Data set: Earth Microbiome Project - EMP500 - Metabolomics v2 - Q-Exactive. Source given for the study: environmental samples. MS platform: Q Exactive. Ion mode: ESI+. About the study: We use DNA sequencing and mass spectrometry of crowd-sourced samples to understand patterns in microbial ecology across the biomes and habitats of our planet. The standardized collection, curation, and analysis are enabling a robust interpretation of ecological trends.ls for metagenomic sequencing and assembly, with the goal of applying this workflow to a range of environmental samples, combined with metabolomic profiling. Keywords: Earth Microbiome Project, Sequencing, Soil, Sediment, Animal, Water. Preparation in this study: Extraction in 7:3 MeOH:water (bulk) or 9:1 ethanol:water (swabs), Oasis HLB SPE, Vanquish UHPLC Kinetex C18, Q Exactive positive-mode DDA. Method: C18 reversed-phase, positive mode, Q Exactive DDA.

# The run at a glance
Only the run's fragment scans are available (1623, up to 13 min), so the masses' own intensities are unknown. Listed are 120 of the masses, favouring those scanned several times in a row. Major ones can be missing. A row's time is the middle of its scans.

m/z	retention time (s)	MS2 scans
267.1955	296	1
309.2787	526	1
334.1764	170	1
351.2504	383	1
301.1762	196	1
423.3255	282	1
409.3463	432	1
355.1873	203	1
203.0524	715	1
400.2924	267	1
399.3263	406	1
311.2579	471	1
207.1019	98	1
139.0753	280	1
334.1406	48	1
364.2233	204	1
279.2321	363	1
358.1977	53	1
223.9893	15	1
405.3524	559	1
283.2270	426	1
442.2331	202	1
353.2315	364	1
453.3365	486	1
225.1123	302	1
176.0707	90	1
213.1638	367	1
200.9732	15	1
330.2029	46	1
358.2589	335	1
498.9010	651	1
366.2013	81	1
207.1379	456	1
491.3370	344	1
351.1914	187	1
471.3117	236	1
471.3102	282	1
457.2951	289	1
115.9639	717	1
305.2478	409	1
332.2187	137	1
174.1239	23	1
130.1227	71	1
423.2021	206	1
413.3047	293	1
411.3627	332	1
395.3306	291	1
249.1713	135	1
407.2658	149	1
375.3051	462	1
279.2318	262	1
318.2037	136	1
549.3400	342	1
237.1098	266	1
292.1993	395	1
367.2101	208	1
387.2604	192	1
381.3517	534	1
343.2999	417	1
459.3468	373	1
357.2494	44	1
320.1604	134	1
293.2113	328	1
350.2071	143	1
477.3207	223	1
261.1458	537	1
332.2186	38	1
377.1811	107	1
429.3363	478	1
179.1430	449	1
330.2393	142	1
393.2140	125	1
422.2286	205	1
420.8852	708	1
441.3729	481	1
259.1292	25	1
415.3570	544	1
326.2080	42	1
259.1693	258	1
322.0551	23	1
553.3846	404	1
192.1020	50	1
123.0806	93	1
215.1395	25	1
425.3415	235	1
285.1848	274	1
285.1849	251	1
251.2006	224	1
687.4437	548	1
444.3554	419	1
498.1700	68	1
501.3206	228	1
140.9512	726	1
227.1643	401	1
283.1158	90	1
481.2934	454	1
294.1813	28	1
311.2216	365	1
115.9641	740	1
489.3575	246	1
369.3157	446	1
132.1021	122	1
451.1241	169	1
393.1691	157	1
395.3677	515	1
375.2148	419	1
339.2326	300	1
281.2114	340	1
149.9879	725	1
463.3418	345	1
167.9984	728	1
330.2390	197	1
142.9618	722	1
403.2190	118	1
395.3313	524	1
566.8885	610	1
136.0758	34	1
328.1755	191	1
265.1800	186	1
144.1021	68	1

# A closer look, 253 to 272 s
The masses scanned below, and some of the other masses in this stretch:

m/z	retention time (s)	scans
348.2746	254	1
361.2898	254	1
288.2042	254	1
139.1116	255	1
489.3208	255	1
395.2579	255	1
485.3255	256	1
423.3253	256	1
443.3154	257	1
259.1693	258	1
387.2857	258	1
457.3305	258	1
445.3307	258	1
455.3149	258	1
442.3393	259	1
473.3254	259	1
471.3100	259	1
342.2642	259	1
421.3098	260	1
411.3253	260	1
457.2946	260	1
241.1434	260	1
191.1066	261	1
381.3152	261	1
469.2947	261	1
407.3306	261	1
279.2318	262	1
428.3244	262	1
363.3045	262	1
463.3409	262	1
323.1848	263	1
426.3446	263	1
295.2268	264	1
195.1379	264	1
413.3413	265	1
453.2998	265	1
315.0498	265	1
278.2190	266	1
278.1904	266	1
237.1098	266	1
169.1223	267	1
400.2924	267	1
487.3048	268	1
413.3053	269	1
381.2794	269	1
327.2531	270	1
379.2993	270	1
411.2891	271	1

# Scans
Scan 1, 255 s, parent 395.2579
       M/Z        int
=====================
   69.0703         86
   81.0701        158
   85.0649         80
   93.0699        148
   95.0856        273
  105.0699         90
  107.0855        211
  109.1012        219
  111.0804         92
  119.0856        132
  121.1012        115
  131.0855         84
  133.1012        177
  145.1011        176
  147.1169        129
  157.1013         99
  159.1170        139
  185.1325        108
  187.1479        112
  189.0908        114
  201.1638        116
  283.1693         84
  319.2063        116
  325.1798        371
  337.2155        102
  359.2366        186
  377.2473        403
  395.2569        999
Ion formula probably C26H35O3+. (p = 0.53).
Peak formulas, by exact mass: 395.2569 precursor; 377.2473 C26H33O2+; 359.2366 C26H31O+; 337.2155 C23H29O2+; 325.1798 C21H25O3+; 319.2063 C23H27O+; 283.1693 C19H23O2+; 201.1638 C15H21+; 189.0908 C12H13O2+; 187.1479 C14H19+; 185.1325 C14H17+; 157.1013 C12H13+; 119.0856 C9H11+; 111.0804 C7H11O+; 109.1012 C8H13+; 107.0855 C8H11+; 105.0699 C8H9+; 95.0856 C7H11+; 93.0699 C7H9+; 85.0649 C5H9O+; 81.0701 C6H9+; 69.0703 C5H9+

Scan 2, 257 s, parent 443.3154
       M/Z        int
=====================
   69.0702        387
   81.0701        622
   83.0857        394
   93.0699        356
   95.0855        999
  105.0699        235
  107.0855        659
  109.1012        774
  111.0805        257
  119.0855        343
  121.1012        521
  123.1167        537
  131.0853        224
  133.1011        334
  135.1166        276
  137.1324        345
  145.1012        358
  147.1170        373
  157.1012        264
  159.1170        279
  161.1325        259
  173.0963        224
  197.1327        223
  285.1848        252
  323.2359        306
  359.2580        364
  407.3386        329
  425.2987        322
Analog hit: Ergosterol peroxide | CC(C)C(C)C=CC(C)C1CCC2C1(C)CCC1C23C=CC2(CC(O)CCC12C)OO3 | [M+H]+ | delta +13.9793 | +O -H2. So [M+H]+ of C28H42O4. The link is tentative.
Peak formulas, by exact mass: 173.0963 C12H13O+; 161.1325 C12H17+; 157.1012 C12H13+; 137.1324 C10H17+; 123.1167 C9H15+; 119.0855 C9H11+; 111.0805 C7H11O+; 109.1012 C8H13+; 107.0855 C8H11+; 105.0699 C8H9+; 95.0855 C7H11+; 93.0699 C7H9+; 83.0857 C6H11+; 81.0701 C6H9+; 69.0702 C5H9+

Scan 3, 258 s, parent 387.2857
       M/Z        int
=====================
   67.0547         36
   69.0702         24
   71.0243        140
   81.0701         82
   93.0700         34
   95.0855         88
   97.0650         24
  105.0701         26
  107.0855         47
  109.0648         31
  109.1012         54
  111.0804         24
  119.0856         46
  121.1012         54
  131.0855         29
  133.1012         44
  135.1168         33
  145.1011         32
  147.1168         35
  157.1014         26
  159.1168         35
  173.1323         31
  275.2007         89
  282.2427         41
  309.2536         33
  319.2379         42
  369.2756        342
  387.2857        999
Ion formula probably C20H39N2O5+. (p = 0.63).
Peak formulas, by exact mass: 387.2857 precursor; 369.2756 C20H37N2O4+; 319.2379 C19H31N2O2+; 309.2536 C18H33N2O2+; 282.2427 C17H32NO2+; 275.2007 C18H27O2+; 173.1323 C13H17+; 157.1014 C12H13+; 119.0856 C9H11+; 111.0804 C7H11O+; 109.1012 C8H13+; 109.0648 C7H9O+; 107.0855 C8H11+; 105.0701 C8H9+; 97.0650 C6H9O+; 95.0855 C7H11+; 93.0700 C7H9+; 81.0701 C6H9+; 71.0243 C2H3N2O+; 69.0702 C5H9+; 67.0547 C5H7+

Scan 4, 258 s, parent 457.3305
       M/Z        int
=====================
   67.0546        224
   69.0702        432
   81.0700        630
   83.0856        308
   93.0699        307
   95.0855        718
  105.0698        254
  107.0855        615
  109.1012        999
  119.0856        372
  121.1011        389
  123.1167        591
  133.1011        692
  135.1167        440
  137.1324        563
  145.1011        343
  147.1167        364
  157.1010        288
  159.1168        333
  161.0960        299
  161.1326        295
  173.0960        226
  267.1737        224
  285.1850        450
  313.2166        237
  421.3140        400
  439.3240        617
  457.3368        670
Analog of Ergosterol peroxide (CC(C)C(C)C=CC(C)C1CCC2C1(C)CCC1C23C=CC2(CC(O)CCC12C)OO3); mass difference +27.9949, +CO. Ion C29H45O4+, neutral C29H44O4. The link is tentative.
Peak formulas, by exact mass: 457.3368 precursor; 173.0960 C12H13O+; 161.1326 C12H17+; 161.0960 C11H13O+; 157.1010 C12H13+; 137.1324 C10H17+; 123.1167 C9H15+; 119.0856 C9H11+; 109.1012 C8H13+; 107.0855 C8H11+; 105.0698 C8H9+; 95.0855 C7H11+; 93.0699 C7H9+; 83.0856 C6H11+; 81.0700 C6H9+; 69.0702 C5H9+; 67.0546 C5H7+

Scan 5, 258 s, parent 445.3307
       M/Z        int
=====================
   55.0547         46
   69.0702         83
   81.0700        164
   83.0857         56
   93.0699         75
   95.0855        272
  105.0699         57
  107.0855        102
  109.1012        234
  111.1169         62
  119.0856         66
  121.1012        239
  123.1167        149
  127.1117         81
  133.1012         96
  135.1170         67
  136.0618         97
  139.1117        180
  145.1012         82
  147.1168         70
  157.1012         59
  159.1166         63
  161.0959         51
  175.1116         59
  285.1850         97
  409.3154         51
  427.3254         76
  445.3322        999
Composition C28H45O4+; not identified further. (p = 0.94). Class: Steroids and steroid derivatives.
Peak formulas, by exact mass: 445.3322 precursor; 285.1850 C19H25O2+; 175.1116 C12H15O+; 161.0959 C11H13O+; 157.1012 C12H13+; 139.1117 C9H15O+; 127.1117 C8H15O+; 123.1167 C9H15+; 119.0856 C9H11+; 111.1169 C8H15+; 109.1012 C8H13+; 107.0855 C8H11+; 105.0699 C8H9+; 95.0855 C7H11+; 93.0699 C7H9+; 83.0857 C6H11+; 81.0700 C6H9+; 69.0702 C5H9+; 55.0547 C4H7+

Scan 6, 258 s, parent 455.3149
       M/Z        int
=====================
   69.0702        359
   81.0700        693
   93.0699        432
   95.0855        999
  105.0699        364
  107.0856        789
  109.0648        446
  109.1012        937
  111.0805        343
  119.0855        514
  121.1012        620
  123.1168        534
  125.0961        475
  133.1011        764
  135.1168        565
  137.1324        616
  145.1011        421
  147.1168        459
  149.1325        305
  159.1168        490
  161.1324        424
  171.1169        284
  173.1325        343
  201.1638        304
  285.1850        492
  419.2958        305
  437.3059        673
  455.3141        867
Composition C29H43O4+; not identified further. (p = 1.00).
Peak formulas, by exact mass: 455.3141 precursor; 437.3059 C29H41O3+; 419.2958 C29H39O2+; 285.1850 C19H25O2+; 201.1638 C15H21+; 173.1325 C13H17+; 171.1169 C13H15+; 161.1324 C12H17+; 149.1325 C11H17+; 137.1324 C10H17+; 125.0961 C8H13O+; 123.1168 C9H15+; 119.0855 C9H11+; 111.0805 C7H11O+; 109.1012 C8H13+; 109.0648 C7H9O+; 107.0856 C8H11+; 105.0699 C8H9+; 95.0855 C7H11+; 93.0699 C7H9+; 81.0700 C6H9+; 69.0702 C5H9+

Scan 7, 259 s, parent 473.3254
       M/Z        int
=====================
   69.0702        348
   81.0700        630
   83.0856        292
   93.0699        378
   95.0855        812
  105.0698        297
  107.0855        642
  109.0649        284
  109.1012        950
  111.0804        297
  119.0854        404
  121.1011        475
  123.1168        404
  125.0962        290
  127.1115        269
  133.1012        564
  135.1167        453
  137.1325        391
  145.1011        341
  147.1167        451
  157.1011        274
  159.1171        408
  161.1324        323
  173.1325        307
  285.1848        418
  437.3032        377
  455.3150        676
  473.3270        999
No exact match. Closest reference: alisol A 24-acetate, CC(=O)OC(C(O)CC(C)C1=C2CC(O)C3C4(C)CCC(=O)C(C)(C)C4CCC3(C)C2(C)CC1)C(C)(C)O ([M+H-H2O]+ 515.3731), shifted by -42.0470 (-C3H6). Ion formula C29H45O5+. The scaffold is a hypothesis.
Peak formulas, by exact mass: 473.3270 precursor; 173.1325 C13H17+; 161.1324 C12H17+; 157.1011 C12H13+; 125.0962 C8H13O+; 123.1168 C9H15+; 119.0854 C9H11+; 111.0804 C7H11O+; 109.1012 C8H13+; 109.0649 C7H9O+; 107.0855 C8H11+; 105.0698 C8H9+; 95.0855 C7H11+; 93.0699 C7H9+; 81.0700 C6H9+; 69.0702 C5H9+

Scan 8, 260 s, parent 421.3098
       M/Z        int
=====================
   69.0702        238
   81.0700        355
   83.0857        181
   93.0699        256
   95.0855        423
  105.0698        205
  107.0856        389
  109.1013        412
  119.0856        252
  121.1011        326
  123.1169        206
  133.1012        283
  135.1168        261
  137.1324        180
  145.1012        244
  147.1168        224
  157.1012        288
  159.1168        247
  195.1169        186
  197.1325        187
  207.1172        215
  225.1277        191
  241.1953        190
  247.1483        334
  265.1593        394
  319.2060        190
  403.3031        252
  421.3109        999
Composition C29H41O2+; not identified further. (p = 0.99).
Peak formulas, by exact mass: 421.3109 precursor; 319.2060 C23H27O+; 265.1593 C19H21O+; 247.1483 C19H19+; 241.1953 C18H25+; 225.1277 C16H17O+; 207.1172 C16H15+; 197.1325 C15H17+; 195.1169 C15H15+; 157.1012 C12H13+; 137.1324 C10H17+; 123.1169 C9H15+; 119.0856 C9H11+; 109.1013 C8H13+; 107.0856 C8H11+; 105.0698 C8H9+; 95.0855 C7H11+; 93.0699 C7H9+; 83.0857 C6H11+; 81.0700 C6H9+; 69.0702 C5H9+

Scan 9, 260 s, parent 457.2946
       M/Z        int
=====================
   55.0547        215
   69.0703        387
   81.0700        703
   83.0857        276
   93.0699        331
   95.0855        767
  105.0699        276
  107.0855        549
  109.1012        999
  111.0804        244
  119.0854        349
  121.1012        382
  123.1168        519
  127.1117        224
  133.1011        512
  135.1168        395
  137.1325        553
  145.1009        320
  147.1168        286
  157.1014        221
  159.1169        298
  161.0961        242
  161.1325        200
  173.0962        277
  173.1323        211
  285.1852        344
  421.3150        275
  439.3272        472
Ion formula probably C28H41O5+. (p = 0.84).
Peak formulas, by exact mass: 285.1852 C19H25O2+; 173.1323 C13H17+; 173.0962 C12H13O+; 161.1325 C12H17+; 161.0961 C11H13O+; 157.1014 C12H13+; 137.1325 C10H17+; 127.1117 C8H15O+; 123.1168 C9H15+; 119.0854 C9H11+; 111.0804 C7H11O+; 109.1012 C8H13+; 107.0855 C8H11+; 105.0699 C8H9+; 95.0855 C7H11+; 93.0699 C7H9+; 83.0857 C6H11+; 81.0700 C6H9+; 69.0703 C5H9+; 55.0547 C4H7+

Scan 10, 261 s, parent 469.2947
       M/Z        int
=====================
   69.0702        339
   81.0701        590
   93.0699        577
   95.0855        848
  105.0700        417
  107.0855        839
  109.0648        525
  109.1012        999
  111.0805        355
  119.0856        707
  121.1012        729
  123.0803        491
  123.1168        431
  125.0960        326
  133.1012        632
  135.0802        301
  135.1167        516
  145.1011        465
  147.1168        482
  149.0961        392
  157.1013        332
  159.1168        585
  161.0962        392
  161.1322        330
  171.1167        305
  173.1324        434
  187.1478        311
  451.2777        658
Ion formula probably C29H41O5+. (p = 0.77).
Peak formulas, by exact mass: 187.1478 C14H19+; 173.1324 C13H17+; 171.1167 C13H15+; 161.1322 C12H17+; 161.0962 C11H13O+; 157.1013 C12H13+; 149.0961 C10H13O+; 135.0802 C9H11O+; 125.0960 C8H13O+; 123.1168 C9H15+; 123.0803 C8H11O+; 119.0856 C9H11+; 111.0805 C7H11O+; 109.1012 C8H13+; 109.0648 C7H9O+; 107.0855 C8H11+; 105.0700 C8H9+; 95.0855 C7H11+; 93.0699 C7H9+; 81.0701 C6H9+; 69.0702 C5H9+

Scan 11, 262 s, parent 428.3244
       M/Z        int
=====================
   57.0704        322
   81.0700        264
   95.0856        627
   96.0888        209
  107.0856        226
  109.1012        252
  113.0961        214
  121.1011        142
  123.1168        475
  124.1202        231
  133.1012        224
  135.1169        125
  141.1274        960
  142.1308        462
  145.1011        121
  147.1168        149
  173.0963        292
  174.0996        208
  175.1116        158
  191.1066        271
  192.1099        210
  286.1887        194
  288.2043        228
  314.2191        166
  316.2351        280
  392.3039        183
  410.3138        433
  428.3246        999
Ion formula probably C28H43O3+. What was isolated is the M+1 isotope of that ion. (p = 0.80)

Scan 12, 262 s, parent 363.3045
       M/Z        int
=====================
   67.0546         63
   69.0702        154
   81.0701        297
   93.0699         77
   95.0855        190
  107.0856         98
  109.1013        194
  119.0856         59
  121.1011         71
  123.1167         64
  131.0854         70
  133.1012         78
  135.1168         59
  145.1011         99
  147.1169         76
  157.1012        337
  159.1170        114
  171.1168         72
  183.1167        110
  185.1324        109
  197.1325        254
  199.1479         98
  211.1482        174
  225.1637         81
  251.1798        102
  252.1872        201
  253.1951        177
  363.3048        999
Ion formula probably C27H39+. (p = 0.78).
Peak formulas, by exact mass: 363.3048 precursor; 253.1951 C19H25+; 252.1872 C19H24+•; 251.1798 C19H23+; 225.1637 C17H21+; 211.1482 C16H19+; 199.1479 C15H19+; 197.1325 C15H17+; 185.1324 C14H17+; 183.1167 C14H15+; 171.1168 C13H15+; 157.1012 C12H13+; 123.1167 C9H15+; 119.0856 C9H11+; 109.1013 C8H13+; 107.0856 C8H11+; 95.0855 C7H11+; 93.0699 C7H9+; 81.0701 C6H9+; 69.0702 C5H9+; 67.0546 C5H7+

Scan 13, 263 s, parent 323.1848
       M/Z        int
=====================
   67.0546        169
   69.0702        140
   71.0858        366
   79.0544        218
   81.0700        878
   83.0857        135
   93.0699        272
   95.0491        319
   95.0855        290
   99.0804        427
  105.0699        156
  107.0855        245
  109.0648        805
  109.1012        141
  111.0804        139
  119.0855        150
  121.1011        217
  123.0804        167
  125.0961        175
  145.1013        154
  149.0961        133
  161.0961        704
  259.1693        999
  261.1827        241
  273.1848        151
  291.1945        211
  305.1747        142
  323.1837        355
Composition C18H27O5+; not identified further. (p = 0.94).
Peak formulas, by exact mass: 323.1837 precursor; 305.1747 C18H25O4+; 259.1693 C17H23O2+; 161.0961 C11H13O+; 149.0961 C10H13O+; 125.0961 C8H13O+; 123.0804 C8H11O+; 119.0855 C9H11+; 111.0804 C7H11O+; 109.1012 C8H13+; 109.0648 C7H9O+; 107.0855 C8H11+; 105.0699 C8H9+; 99.0804 C6H11O+; 95.0855 C7H11+; 95.0491 C6H7O+; 93.0699 C7H9+; 83.0857 C6H11+; 81.0700 C6H9+; 79.0544 C6H7+; 71.0858 C5H11+; 69.0702 C5H9+; 67.0546 C5H7+

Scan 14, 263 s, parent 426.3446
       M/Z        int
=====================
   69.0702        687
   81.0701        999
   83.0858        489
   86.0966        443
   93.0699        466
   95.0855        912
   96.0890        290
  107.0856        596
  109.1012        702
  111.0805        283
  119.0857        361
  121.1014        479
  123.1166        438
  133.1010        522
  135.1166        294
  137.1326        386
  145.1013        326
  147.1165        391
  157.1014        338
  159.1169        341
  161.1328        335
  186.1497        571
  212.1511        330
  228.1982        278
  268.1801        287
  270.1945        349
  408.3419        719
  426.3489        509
By mass alone: 161.1328 C12H17+, 157.1014 C12H13+, 137.1326 C10H17+, 123.1166 C9H15+, 119.0857 C9H11+, 111.0805 C7H11O+, 109.1012 C8H13+, 107.0856 C8H11+, 95.0855 C7H11+, 93.0699 C7H9+, 86.0966 C5H12N+, 83.0858 C6H11+, 81.0701 C6H9+, 69.0702 C5H9+.

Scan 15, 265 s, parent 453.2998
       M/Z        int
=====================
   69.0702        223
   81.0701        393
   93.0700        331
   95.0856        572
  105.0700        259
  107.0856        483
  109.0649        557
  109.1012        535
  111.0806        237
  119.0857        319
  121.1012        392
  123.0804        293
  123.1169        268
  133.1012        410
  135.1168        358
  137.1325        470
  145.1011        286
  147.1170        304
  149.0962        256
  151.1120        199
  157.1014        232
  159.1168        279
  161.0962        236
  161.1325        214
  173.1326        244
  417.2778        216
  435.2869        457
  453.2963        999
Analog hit: a known compound | CC1(C(=O)O)CCC2(C)CCC3(C)C(=C2C1)CC(=O)C1C2(C)CCC(=O)C(C)(C)C2CCC13C | [M+H]+ | delta -16.0313 | -CH4. Likely C29H40O4, observed as [M+H]+. Treat the relationship as a lead only.
Peak formulas, by exact mass: 453.2963 precursor; 173.1326 C13H17+; 161.1325 C12H17+; 161.0962 C11H13O+; 157.1014 C12H13+; 149.0962 C10H13O+; 123.1169 C9H15+; 123.0804 C8H11O+; 119.0857 C9H11+; 109.1012 C8H13+; 109.0649 C7H9O+; 107.0856 C8H11+; 105.0700 C8H9+; 95.0856 C7H11+; 93.0700 C7H9+; 81.0701 C6H9+; 69.0702 C5H9+

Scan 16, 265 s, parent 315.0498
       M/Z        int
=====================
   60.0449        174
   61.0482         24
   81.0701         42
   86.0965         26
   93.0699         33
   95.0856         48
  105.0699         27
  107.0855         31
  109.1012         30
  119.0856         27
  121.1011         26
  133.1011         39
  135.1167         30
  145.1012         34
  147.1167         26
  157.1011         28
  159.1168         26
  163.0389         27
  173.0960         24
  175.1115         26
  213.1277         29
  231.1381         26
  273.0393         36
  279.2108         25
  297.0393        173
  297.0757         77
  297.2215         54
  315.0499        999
Precursor loses H2O to 297.0393, C2H2O to 273.0393. By mass alone: 109.1012 C8H13+, 107.0855 C8H11+, 105.0699 C8H9+, 95.0856 C7H11+, 93.0699 C7H9+, 86.0965 C5H12N+, 81.0701 C6H9+, 60.0449 C2H6NO+.

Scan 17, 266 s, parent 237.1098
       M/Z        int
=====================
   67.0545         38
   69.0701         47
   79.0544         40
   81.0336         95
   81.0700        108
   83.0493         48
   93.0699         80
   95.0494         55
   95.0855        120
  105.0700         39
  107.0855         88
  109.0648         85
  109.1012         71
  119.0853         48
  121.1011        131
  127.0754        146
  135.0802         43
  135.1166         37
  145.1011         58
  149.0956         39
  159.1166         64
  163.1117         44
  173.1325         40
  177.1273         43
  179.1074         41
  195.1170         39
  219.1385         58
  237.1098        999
Composition C11H18NaO4+; not identified further. This ion alone may not settle the call. (p = 0.98).
Peak formulas, by exact mass: 237.1098 precursor; 179.1074 C11H15O2+; 163.1117 C11H15O+; 149.0956 C10H13O+; 135.0802 C9H11O+; 127.0754 C7H11O2+; 119.0853 C9H11+; 109.1012 C8H13+; 109.0648 C7H9O+; 107.0855 C8H11+; 105.0700 C8H9+; 95.0855 C7H11+; 95.0494 C6H7O+; 93.0699 C7H9+; 83.0493 C5H7O+; 81.0700 C6H9+; 81.0336 C5H5O+; 79.0544 C6H7+; 69.0701 C5H9+; 67.0545 C5H7+

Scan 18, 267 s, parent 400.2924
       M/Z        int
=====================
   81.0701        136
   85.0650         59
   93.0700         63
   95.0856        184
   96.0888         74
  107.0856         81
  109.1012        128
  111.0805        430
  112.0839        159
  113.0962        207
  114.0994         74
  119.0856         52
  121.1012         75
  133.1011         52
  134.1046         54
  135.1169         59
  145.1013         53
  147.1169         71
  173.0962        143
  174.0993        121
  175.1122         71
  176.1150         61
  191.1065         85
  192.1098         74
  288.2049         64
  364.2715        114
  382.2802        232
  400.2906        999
Ion formula probably C26H39O3+. What was isolated is the M+1 isotope of that ion. (p = 0.54)

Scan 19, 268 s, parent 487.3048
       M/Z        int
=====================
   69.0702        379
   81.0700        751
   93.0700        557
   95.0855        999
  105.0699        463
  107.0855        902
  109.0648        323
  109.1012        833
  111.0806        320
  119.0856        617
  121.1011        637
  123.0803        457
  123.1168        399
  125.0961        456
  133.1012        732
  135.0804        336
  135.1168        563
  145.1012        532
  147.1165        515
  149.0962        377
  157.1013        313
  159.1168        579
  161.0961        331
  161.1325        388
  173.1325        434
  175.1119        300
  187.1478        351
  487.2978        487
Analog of Alisol C monoacetate (CC(=O)OC(CC(C)C1=C2CC(O)C3C4(C)CCC(=O)C(C)(C)C4CCC3(C)C2(C)CC1=O)C1OC1(C)C); mass difference -42.0470, -C3H6. So [M+H]+ of C29H42O6. Treat the relationship as a lead only.
Peak formulas, by exact mass: 187.1478 C14H19+; 175.1119 C12H15O+; 173.1325 C13H17+; 161.1325 C12H17+; 161.0961 C11H13O+; 157.1013 C12H13+; 149.0962 C10H13O+; 135.0804 C9H11O+; 123.1168 C9H15+; 123.0803 C8H11O+; 119.0856 C9H11+; 109.1012 C8H13+; 109.0648 C7H9O+; 107.0855 C8H11+; 105.0699 C8H9+; 95.0855 C7H11+; 93.0700 C7H9+; 81.0700 C6H9+; 69.0702 C5H9+

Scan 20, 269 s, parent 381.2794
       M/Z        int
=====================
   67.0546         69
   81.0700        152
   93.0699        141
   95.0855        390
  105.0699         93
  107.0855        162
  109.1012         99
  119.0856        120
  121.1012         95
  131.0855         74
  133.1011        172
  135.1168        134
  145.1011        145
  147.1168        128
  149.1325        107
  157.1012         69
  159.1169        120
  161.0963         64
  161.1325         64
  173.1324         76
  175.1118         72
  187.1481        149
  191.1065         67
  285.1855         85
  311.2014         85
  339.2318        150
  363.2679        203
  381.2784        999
Composition C26H37O2+; not identified further. (p = 0.99).
Peak formulas, by exact mass: 381.2784 precursor; 363.2679 C26H35O+; 339.2318 C23H31O2+; 311.2014 C21H27O2+; 285.1855 C19H25O2+; 191.1065 C12H15O2+; 187.1481 C14H19+; 175.1118 C12H15O+; 173.1324 C13H17+; 161.1325 C12H17+; 161.0963 C11H13O+; 157.1012 C12H13+; 149.1325 C11H17+; 119.0856 C9H11+; 109.1012 C8H13+; 107.0855 C8H11+; 105.0699 C8H9+; 95.0855 C7H11+; 93.0699 C7H9+; 81.0700 C6H9+; 67.0546 C5H7+

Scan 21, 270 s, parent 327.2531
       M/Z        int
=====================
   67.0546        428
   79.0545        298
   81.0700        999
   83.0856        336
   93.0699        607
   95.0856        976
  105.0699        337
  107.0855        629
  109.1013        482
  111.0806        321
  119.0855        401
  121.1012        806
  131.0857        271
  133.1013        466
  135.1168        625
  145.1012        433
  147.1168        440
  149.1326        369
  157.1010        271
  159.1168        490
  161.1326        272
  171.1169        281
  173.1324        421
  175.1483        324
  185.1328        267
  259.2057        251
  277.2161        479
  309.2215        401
Ion C19H35O4+, likely [M+H]+ of C19H34O4; structure open. (p = 0.79).
Peak formulas, by exact mass: 277.2161 C18H29O2+; 259.2057 C18H27O+; 175.1483 C13H19+; 173.1324 C13H17+; 171.1169 C13H15+; 161.1326 C12H17+; 157.1010 C12H13+; 149.1326 C11H17+; 119.0855 C9H11+; 111.0806 C7H11O+; 109.1013 C8H13+; 107.0855 C8H11+; 105.0699 C8H9+; 95.0856 C7H11+; 93.0699 C7H9+; 83.0856 C6H11+; 81.0700 C6H9+; 79.0545 C6H7+; 67.0546 C5H7+

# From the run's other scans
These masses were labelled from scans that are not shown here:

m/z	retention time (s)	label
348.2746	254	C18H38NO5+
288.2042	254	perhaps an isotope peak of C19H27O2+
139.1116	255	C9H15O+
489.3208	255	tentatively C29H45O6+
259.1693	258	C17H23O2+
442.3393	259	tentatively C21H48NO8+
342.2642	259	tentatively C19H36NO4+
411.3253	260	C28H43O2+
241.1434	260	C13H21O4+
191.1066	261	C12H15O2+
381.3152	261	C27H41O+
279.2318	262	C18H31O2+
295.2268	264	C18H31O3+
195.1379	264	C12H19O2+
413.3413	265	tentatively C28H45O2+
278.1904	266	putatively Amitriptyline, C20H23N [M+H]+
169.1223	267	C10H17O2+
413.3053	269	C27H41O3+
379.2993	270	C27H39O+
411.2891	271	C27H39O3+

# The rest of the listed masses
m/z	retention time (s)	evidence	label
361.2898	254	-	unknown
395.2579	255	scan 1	tentatively C26H35O3+
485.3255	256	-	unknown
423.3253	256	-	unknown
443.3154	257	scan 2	probably C28H42O4 [M+H]+
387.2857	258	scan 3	tentatively C20H39N2O5+
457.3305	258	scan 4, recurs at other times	C29H45O4+ (perhaps background, or a peak's tail)
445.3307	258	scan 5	C28H45O4+
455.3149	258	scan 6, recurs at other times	C29H43O4+ (perhaps background, or a peak's tail)
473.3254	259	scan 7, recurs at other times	C29H45O5+ (perhaps background, or a peak's tail)
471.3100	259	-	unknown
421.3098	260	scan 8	C29H41O2+
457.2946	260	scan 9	tentatively C28H41O5+
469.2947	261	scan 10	tentatively C29H41O5+
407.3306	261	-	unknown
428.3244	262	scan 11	perhaps an isotope peak of C28H43O3+
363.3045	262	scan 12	tentatively C27H39+
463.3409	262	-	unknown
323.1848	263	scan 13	C18H27O5+
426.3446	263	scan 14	unknown
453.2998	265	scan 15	probably C29H40O4 [M+H]+
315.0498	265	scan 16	unknown
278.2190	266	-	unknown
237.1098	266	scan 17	probably C11H18NaO4+
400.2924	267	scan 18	perhaps an isotope peak of C26H39O3+
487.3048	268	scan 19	probably C29H42O6 [M+H]+
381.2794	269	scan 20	C26H37O2+
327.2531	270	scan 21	probably C19H34O4 [M+H]+